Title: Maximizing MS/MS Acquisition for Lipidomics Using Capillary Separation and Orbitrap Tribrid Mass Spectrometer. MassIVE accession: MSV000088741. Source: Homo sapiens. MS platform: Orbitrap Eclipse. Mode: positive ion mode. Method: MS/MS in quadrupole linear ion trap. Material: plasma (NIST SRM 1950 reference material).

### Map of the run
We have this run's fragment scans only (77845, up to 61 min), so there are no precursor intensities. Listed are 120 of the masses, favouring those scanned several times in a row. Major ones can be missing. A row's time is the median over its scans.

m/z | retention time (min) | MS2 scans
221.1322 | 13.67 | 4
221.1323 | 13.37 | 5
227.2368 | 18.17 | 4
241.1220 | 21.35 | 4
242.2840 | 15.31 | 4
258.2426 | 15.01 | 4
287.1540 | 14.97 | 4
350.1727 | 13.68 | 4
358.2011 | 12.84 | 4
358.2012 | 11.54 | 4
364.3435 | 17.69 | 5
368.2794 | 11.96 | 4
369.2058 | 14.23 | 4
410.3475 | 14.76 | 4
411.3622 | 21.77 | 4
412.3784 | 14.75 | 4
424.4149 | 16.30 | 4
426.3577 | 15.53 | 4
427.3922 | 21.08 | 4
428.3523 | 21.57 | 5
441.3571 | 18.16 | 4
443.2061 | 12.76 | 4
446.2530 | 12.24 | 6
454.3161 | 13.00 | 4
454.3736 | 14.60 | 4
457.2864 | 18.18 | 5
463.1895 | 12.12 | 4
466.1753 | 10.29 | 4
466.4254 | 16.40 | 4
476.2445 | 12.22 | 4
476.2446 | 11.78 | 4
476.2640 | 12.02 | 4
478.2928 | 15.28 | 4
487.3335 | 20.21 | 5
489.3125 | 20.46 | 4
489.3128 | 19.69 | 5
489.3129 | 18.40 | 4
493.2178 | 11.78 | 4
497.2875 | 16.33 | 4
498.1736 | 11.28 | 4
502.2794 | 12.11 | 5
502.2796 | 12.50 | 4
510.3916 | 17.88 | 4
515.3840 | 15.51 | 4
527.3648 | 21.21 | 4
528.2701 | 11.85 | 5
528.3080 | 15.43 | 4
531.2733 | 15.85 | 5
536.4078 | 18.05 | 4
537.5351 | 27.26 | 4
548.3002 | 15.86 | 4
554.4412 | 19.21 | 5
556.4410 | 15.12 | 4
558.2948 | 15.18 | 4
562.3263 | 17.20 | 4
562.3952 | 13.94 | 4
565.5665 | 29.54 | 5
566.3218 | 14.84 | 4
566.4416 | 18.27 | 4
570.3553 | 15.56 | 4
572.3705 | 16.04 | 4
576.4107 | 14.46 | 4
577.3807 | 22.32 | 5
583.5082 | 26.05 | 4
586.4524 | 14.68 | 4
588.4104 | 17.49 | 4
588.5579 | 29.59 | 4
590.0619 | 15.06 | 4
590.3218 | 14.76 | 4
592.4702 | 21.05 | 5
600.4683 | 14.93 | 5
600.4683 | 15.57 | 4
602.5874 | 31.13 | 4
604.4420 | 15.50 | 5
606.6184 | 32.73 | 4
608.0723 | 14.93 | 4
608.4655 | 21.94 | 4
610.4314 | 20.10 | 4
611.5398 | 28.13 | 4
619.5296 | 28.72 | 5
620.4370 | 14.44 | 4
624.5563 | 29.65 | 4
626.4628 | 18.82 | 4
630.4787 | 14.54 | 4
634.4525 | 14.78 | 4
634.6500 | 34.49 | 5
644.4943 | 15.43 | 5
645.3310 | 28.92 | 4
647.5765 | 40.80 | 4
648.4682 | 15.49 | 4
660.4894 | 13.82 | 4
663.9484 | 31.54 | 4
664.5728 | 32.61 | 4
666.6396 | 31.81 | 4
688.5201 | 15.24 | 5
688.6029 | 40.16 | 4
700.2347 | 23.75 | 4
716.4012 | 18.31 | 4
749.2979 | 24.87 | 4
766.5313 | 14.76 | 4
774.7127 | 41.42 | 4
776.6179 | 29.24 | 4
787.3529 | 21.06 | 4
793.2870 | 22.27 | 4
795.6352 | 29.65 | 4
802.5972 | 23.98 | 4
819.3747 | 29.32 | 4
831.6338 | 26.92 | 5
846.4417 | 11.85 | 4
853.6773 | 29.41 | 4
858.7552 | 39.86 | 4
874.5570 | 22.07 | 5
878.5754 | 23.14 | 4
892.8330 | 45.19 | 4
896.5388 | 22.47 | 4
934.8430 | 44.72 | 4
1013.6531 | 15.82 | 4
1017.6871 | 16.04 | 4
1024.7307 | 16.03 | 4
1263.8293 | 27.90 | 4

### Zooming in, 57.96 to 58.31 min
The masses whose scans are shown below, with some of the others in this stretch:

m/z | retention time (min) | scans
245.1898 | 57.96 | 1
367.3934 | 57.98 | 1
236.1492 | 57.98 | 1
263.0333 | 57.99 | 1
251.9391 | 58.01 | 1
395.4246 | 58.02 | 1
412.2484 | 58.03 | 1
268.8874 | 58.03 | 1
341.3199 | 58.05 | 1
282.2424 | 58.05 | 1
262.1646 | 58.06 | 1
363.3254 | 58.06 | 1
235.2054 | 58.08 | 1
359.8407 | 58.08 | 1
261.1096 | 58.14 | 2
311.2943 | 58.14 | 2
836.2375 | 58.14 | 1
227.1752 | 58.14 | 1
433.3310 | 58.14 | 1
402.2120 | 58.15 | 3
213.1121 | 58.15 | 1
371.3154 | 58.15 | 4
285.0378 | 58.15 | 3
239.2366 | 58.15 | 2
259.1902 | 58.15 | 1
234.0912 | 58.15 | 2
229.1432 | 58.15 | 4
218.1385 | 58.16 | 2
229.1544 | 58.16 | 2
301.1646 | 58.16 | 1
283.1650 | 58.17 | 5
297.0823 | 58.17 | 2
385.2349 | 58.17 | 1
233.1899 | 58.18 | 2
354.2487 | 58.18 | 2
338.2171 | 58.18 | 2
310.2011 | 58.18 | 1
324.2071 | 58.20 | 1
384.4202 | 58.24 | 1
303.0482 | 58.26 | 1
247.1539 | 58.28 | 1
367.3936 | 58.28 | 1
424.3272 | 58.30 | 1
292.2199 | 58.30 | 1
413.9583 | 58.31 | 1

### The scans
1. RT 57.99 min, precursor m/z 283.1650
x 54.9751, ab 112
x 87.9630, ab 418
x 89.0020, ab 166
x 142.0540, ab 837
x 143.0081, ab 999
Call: Best ion formula, uncertain: C14H23N2O4+. Much of the strong signal is not assigned to this ion.

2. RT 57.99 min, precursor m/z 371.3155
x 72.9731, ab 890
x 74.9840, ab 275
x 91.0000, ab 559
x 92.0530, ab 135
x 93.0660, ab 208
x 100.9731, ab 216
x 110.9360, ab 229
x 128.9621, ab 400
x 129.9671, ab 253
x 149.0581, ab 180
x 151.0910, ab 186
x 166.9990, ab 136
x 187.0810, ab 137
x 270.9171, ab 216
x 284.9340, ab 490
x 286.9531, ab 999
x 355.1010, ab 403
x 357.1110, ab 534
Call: Best ion formula, uncertain: C22H43O4+. Another ion of the same compound would help confirm this. Much of the strong signal is not assigned to this ion.

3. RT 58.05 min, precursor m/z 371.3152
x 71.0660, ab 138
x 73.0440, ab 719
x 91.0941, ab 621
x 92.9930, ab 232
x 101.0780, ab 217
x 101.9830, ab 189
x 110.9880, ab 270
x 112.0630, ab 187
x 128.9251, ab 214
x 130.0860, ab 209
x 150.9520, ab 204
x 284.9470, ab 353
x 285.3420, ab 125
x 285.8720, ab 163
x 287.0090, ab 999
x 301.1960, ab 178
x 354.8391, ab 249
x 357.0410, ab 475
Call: No confident formula. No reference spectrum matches.

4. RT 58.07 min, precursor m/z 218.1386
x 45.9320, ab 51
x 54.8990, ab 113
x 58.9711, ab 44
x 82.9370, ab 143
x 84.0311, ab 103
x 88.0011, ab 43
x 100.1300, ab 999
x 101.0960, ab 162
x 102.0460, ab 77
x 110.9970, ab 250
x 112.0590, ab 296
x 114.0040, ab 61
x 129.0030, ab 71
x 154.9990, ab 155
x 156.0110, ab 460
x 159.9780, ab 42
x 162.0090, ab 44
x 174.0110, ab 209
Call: Best ion formula, uncertain: C10H20NO4+. Much of the strong signal is not assigned to this ion.

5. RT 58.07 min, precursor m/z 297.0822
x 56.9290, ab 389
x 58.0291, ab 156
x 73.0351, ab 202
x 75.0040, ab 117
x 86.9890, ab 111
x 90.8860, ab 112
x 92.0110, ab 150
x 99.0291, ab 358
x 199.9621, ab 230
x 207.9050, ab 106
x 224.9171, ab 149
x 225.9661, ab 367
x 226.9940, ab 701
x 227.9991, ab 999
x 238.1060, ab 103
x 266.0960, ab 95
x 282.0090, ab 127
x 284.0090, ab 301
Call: No confident formula. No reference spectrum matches.

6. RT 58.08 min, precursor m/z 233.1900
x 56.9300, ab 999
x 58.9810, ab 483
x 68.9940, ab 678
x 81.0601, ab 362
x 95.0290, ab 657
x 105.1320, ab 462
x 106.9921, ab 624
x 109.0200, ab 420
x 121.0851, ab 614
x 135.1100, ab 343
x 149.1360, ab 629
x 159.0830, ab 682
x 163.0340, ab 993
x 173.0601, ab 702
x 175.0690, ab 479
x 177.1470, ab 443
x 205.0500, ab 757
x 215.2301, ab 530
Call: Best ion formula, uncertain: C16H25O+. Much of the strong signal is not assigned to this ion.

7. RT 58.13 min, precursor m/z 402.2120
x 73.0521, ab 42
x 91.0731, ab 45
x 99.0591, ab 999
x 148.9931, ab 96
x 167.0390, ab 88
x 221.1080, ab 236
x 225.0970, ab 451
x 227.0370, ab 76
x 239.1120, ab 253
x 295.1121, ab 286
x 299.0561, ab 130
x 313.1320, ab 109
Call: Best ion formula, uncertain: C19H32NO8+. This scan alone may not settle the call. Much of the strong signal is not assigned to this ion.

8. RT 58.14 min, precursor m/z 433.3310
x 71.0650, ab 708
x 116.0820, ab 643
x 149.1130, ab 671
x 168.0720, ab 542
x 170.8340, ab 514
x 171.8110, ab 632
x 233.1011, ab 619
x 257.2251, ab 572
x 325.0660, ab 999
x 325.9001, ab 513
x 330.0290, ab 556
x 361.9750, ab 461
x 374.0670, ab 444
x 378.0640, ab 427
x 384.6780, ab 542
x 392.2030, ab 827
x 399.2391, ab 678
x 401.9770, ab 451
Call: Best ion formula, uncertain: C27H45O4+. Much of the strong signal is not assigned to this ion.

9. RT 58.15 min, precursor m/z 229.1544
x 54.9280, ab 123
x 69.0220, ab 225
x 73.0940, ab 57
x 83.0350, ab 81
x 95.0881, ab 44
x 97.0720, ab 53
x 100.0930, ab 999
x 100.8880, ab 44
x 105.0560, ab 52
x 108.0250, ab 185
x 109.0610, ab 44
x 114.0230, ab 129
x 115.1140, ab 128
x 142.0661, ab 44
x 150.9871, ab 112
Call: Best ion formula, uncertain: C11H21N2O3+. This scan alone may not settle the call. Much of the strong signal is not assigned to this ion.

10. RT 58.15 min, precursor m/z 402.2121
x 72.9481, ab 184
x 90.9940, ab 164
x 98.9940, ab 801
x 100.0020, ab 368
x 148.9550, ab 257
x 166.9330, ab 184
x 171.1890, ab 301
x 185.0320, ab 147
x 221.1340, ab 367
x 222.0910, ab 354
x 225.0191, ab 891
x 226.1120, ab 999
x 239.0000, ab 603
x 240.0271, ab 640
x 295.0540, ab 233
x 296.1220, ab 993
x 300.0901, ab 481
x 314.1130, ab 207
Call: Best ion formula, uncertain: C19H32NO8+. This scan alone may not settle the call. Much of the strong signal is not assigned to this ion.

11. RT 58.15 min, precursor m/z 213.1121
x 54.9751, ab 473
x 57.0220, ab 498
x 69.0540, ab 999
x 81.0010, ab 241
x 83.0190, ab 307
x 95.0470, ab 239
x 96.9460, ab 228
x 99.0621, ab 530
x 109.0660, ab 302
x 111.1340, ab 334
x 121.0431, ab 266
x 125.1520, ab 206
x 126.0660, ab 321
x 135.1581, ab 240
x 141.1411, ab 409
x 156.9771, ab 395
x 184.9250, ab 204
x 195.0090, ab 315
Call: Best ion formula, uncertain: C11H17O4+. This spectrum alone may not be enough to confirm it. Much of the strong signal is not assigned to this ion.

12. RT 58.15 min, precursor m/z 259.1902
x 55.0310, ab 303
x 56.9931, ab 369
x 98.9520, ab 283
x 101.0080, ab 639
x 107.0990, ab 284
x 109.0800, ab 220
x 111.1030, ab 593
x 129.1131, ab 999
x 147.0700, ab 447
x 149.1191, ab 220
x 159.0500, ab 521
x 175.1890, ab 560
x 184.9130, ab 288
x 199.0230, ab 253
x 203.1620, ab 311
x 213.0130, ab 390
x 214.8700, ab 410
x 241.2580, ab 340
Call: No confident formula. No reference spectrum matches.

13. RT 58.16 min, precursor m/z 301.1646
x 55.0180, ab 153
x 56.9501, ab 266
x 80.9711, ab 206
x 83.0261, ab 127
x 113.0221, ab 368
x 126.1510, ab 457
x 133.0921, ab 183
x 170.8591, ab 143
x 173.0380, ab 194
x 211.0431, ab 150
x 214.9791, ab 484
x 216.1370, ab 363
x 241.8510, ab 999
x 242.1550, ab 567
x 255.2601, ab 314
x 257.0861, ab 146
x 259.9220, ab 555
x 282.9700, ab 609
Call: No confident formula. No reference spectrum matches.

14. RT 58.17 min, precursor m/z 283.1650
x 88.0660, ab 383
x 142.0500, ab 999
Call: Best ion formula, uncertain: C14H23N2O4+.
Annotated peaks: 142.0500: C6H8NO3+

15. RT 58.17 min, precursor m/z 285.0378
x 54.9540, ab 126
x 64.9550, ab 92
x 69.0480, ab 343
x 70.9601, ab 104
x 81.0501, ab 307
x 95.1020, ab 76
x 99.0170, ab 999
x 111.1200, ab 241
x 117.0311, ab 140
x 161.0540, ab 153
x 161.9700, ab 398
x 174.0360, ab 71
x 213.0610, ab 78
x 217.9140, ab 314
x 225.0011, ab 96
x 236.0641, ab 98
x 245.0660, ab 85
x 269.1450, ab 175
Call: No confident formula. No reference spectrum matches.

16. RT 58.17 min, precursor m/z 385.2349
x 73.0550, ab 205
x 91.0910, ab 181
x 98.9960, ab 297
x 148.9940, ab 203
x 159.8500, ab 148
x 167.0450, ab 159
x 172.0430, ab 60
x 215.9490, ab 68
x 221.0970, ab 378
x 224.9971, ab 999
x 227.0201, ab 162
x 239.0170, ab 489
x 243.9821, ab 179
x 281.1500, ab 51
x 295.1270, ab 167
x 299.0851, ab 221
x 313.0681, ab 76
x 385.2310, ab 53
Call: The ion is C22H34NaO4+. Another ion of the same compound would help confirm this. Much of the strong signal is not assigned to this ion.

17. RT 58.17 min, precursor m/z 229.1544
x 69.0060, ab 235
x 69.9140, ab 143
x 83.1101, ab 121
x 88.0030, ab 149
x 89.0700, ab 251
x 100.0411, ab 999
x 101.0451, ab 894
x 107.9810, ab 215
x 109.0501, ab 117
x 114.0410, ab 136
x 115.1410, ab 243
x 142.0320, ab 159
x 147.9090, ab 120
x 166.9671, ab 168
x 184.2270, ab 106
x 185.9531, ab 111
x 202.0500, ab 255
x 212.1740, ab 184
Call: Best ion formula, uncertain: C11H21N2O3+. This scan alone may not settle the call. Much of the strong signal is not assigned to this ion.

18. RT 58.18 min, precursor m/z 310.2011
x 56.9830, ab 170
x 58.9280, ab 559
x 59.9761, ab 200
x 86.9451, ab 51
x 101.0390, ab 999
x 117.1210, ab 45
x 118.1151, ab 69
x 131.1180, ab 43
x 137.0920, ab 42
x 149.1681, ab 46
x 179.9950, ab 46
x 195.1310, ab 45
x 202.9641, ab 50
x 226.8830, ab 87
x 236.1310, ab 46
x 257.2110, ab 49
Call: Best ion formula, uncertain: C17H28NO4+.
Annotated peaks: 101.0390: C8H5+

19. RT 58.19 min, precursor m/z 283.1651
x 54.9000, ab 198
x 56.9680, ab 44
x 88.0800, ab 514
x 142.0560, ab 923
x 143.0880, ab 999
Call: Best ion formula, uncertain: C14H23N2O4+. This scan alone may not settle the call. Much of the strong signal is not assigned to this ion.

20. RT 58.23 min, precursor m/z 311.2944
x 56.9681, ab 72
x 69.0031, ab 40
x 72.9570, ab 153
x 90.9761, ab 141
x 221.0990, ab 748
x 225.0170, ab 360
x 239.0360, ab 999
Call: Best ion formula, uncertain: C20H39O2+. Much of the strong signal is not assigned to this ion.

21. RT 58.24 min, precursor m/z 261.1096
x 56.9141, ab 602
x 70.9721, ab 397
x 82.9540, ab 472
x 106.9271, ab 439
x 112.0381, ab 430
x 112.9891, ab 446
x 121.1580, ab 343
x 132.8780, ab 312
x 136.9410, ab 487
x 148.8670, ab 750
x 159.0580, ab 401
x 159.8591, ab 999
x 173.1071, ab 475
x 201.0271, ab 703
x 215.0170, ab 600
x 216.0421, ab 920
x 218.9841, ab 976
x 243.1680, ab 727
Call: No confident formula. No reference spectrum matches.

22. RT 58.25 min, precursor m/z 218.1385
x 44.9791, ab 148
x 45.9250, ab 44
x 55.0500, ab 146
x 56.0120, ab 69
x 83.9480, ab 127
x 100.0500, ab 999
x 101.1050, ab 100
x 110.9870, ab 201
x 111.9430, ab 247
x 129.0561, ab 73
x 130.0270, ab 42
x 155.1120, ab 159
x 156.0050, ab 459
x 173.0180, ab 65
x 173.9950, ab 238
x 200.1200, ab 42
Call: Best ion formula, uncertain: C10H20NO4+. Much of the strong signal is not assigned to this ion.

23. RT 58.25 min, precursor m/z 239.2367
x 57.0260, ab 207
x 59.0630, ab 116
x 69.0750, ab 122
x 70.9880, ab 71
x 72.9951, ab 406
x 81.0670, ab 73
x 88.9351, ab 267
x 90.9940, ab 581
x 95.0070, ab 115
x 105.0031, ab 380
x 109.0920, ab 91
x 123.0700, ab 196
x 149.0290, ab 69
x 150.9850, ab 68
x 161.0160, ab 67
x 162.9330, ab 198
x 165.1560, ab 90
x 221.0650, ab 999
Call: No confident formula. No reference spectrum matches.

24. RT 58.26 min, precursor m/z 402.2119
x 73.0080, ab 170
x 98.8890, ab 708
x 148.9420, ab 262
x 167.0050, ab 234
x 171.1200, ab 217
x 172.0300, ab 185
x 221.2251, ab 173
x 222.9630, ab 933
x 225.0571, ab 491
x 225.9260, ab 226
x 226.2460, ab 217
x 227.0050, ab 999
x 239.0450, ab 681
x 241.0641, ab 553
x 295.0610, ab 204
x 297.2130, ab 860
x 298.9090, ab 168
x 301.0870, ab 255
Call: Best ion formula, uncertain: C19H32NO8+. This scan alone may not settle the call. Much of the strong signal is not assigned to this ion.

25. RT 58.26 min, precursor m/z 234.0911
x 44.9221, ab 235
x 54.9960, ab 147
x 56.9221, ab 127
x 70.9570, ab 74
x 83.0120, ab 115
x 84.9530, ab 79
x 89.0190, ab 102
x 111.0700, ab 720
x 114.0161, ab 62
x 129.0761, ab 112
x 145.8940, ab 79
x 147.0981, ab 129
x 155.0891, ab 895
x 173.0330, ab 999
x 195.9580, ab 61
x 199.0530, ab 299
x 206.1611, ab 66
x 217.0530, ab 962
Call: Precursor loses H2O + NH3 to 199.0530. No confident formula. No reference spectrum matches.

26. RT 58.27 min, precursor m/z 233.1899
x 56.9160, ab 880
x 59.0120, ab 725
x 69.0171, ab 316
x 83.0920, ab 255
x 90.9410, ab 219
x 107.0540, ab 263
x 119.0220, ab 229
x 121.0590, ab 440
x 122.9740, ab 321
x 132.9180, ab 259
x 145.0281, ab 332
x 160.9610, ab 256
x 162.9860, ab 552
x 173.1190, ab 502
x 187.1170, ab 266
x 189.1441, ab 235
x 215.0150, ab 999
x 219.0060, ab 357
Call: No confident formula. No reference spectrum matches.

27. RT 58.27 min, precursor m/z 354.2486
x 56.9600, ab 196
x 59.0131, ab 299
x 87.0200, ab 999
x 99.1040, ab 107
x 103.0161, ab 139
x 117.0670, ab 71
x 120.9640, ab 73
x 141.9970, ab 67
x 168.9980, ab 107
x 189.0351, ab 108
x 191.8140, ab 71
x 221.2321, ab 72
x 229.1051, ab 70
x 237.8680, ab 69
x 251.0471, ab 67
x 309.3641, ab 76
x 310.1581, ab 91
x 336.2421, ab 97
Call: No confident formula. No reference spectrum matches.

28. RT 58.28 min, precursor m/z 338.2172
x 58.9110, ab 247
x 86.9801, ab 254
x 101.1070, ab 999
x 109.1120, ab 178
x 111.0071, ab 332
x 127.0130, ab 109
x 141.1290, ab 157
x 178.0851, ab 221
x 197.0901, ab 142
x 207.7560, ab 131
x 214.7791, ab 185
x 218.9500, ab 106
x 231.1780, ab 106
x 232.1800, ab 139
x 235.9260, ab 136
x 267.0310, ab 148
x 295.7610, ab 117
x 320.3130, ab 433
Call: No confident formula. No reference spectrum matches.

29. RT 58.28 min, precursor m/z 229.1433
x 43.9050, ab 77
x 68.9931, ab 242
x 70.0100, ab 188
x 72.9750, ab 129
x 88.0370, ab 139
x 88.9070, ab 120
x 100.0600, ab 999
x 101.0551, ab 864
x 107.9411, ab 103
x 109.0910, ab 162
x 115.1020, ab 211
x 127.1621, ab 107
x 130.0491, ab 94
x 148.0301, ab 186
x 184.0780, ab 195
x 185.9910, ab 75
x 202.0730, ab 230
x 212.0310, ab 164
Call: No confident formula. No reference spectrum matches.

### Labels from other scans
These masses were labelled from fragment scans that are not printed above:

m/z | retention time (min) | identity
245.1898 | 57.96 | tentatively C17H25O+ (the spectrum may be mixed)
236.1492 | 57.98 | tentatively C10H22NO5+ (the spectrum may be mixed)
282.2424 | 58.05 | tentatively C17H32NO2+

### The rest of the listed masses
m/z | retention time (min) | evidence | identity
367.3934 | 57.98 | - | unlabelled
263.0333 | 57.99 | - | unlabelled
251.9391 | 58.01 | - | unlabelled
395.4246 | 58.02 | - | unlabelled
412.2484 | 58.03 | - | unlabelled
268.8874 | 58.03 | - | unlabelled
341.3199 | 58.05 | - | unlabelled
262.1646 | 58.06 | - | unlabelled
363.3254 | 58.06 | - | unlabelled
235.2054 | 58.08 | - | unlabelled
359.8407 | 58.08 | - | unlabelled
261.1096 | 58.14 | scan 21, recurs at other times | unlabelled (perhaps background, or a peak's tail)
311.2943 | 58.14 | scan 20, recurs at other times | tentatively C20H39O2+ (the spectrum may be mixed) (perhaps background, or a peak's tail)
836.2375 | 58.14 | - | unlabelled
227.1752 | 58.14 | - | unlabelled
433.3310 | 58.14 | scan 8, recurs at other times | tentatively C27H45O4+ (the spectrum may be mixed) (perhaps background, or a peak's tail)
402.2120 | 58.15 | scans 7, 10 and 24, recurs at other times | tentatively C19H32NO8+ (the spectrum may be mixed) (perhaps background, or a peak's tail)
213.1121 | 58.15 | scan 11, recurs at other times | tentatively C11H17O4+ (the spectrum may be mixed) (perhaps background, or a peak's tail)
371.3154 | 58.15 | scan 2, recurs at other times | tentatively C22H43O4+ (the spectrum may be mixed) (perhaps background, or a peak's tail)
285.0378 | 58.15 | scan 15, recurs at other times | unlabelled (perhaps background, or a peak's tail)
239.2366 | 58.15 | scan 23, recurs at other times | unlabelled (perhaps background, or a peak's tail)
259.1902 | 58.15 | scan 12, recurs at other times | unlabelled (perhaps background, or a peak's tail)
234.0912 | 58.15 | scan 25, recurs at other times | unlabelled (perhaps background, or a peak's tail)
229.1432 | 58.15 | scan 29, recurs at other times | unlabelled (perhaps background, or a peak's tail)
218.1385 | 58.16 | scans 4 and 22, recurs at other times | tentatively C10H20NO4+ (the spectrum may be mixed) (perhaps background, or a peak's tail)
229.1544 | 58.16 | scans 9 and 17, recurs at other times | tentatively C11H21N2O3+ (the spectrum may be mixed) (perhaps background, or a peak's tail)
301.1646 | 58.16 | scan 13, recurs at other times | unlabelled (perhaps background, or a peak's tail)
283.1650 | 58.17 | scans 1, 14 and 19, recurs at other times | tentatively C14H23N2O4+ (the spectrum may be mixed) (perhaps background, or a peak's tail)
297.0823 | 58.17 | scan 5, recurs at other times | unlabelled (perhaps background, or a peak's tail)
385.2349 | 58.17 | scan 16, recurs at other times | probably C22H34NaO4+ (the spectrum may be mixed) (perhaps background, or a peak's tail)
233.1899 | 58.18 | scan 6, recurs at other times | tentatively C16H25O+ (the spectrum may be mixed) (perhaps background, or a peak's tail)
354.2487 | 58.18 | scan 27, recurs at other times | unlabelled (perhaps background, or a peak's tail)
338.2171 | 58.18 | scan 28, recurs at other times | unlabelled (perhaps background, or a peak's tail)
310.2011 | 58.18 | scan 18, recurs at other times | tentatively C17H28NO4+ (perhaps background, or a peak's tail)
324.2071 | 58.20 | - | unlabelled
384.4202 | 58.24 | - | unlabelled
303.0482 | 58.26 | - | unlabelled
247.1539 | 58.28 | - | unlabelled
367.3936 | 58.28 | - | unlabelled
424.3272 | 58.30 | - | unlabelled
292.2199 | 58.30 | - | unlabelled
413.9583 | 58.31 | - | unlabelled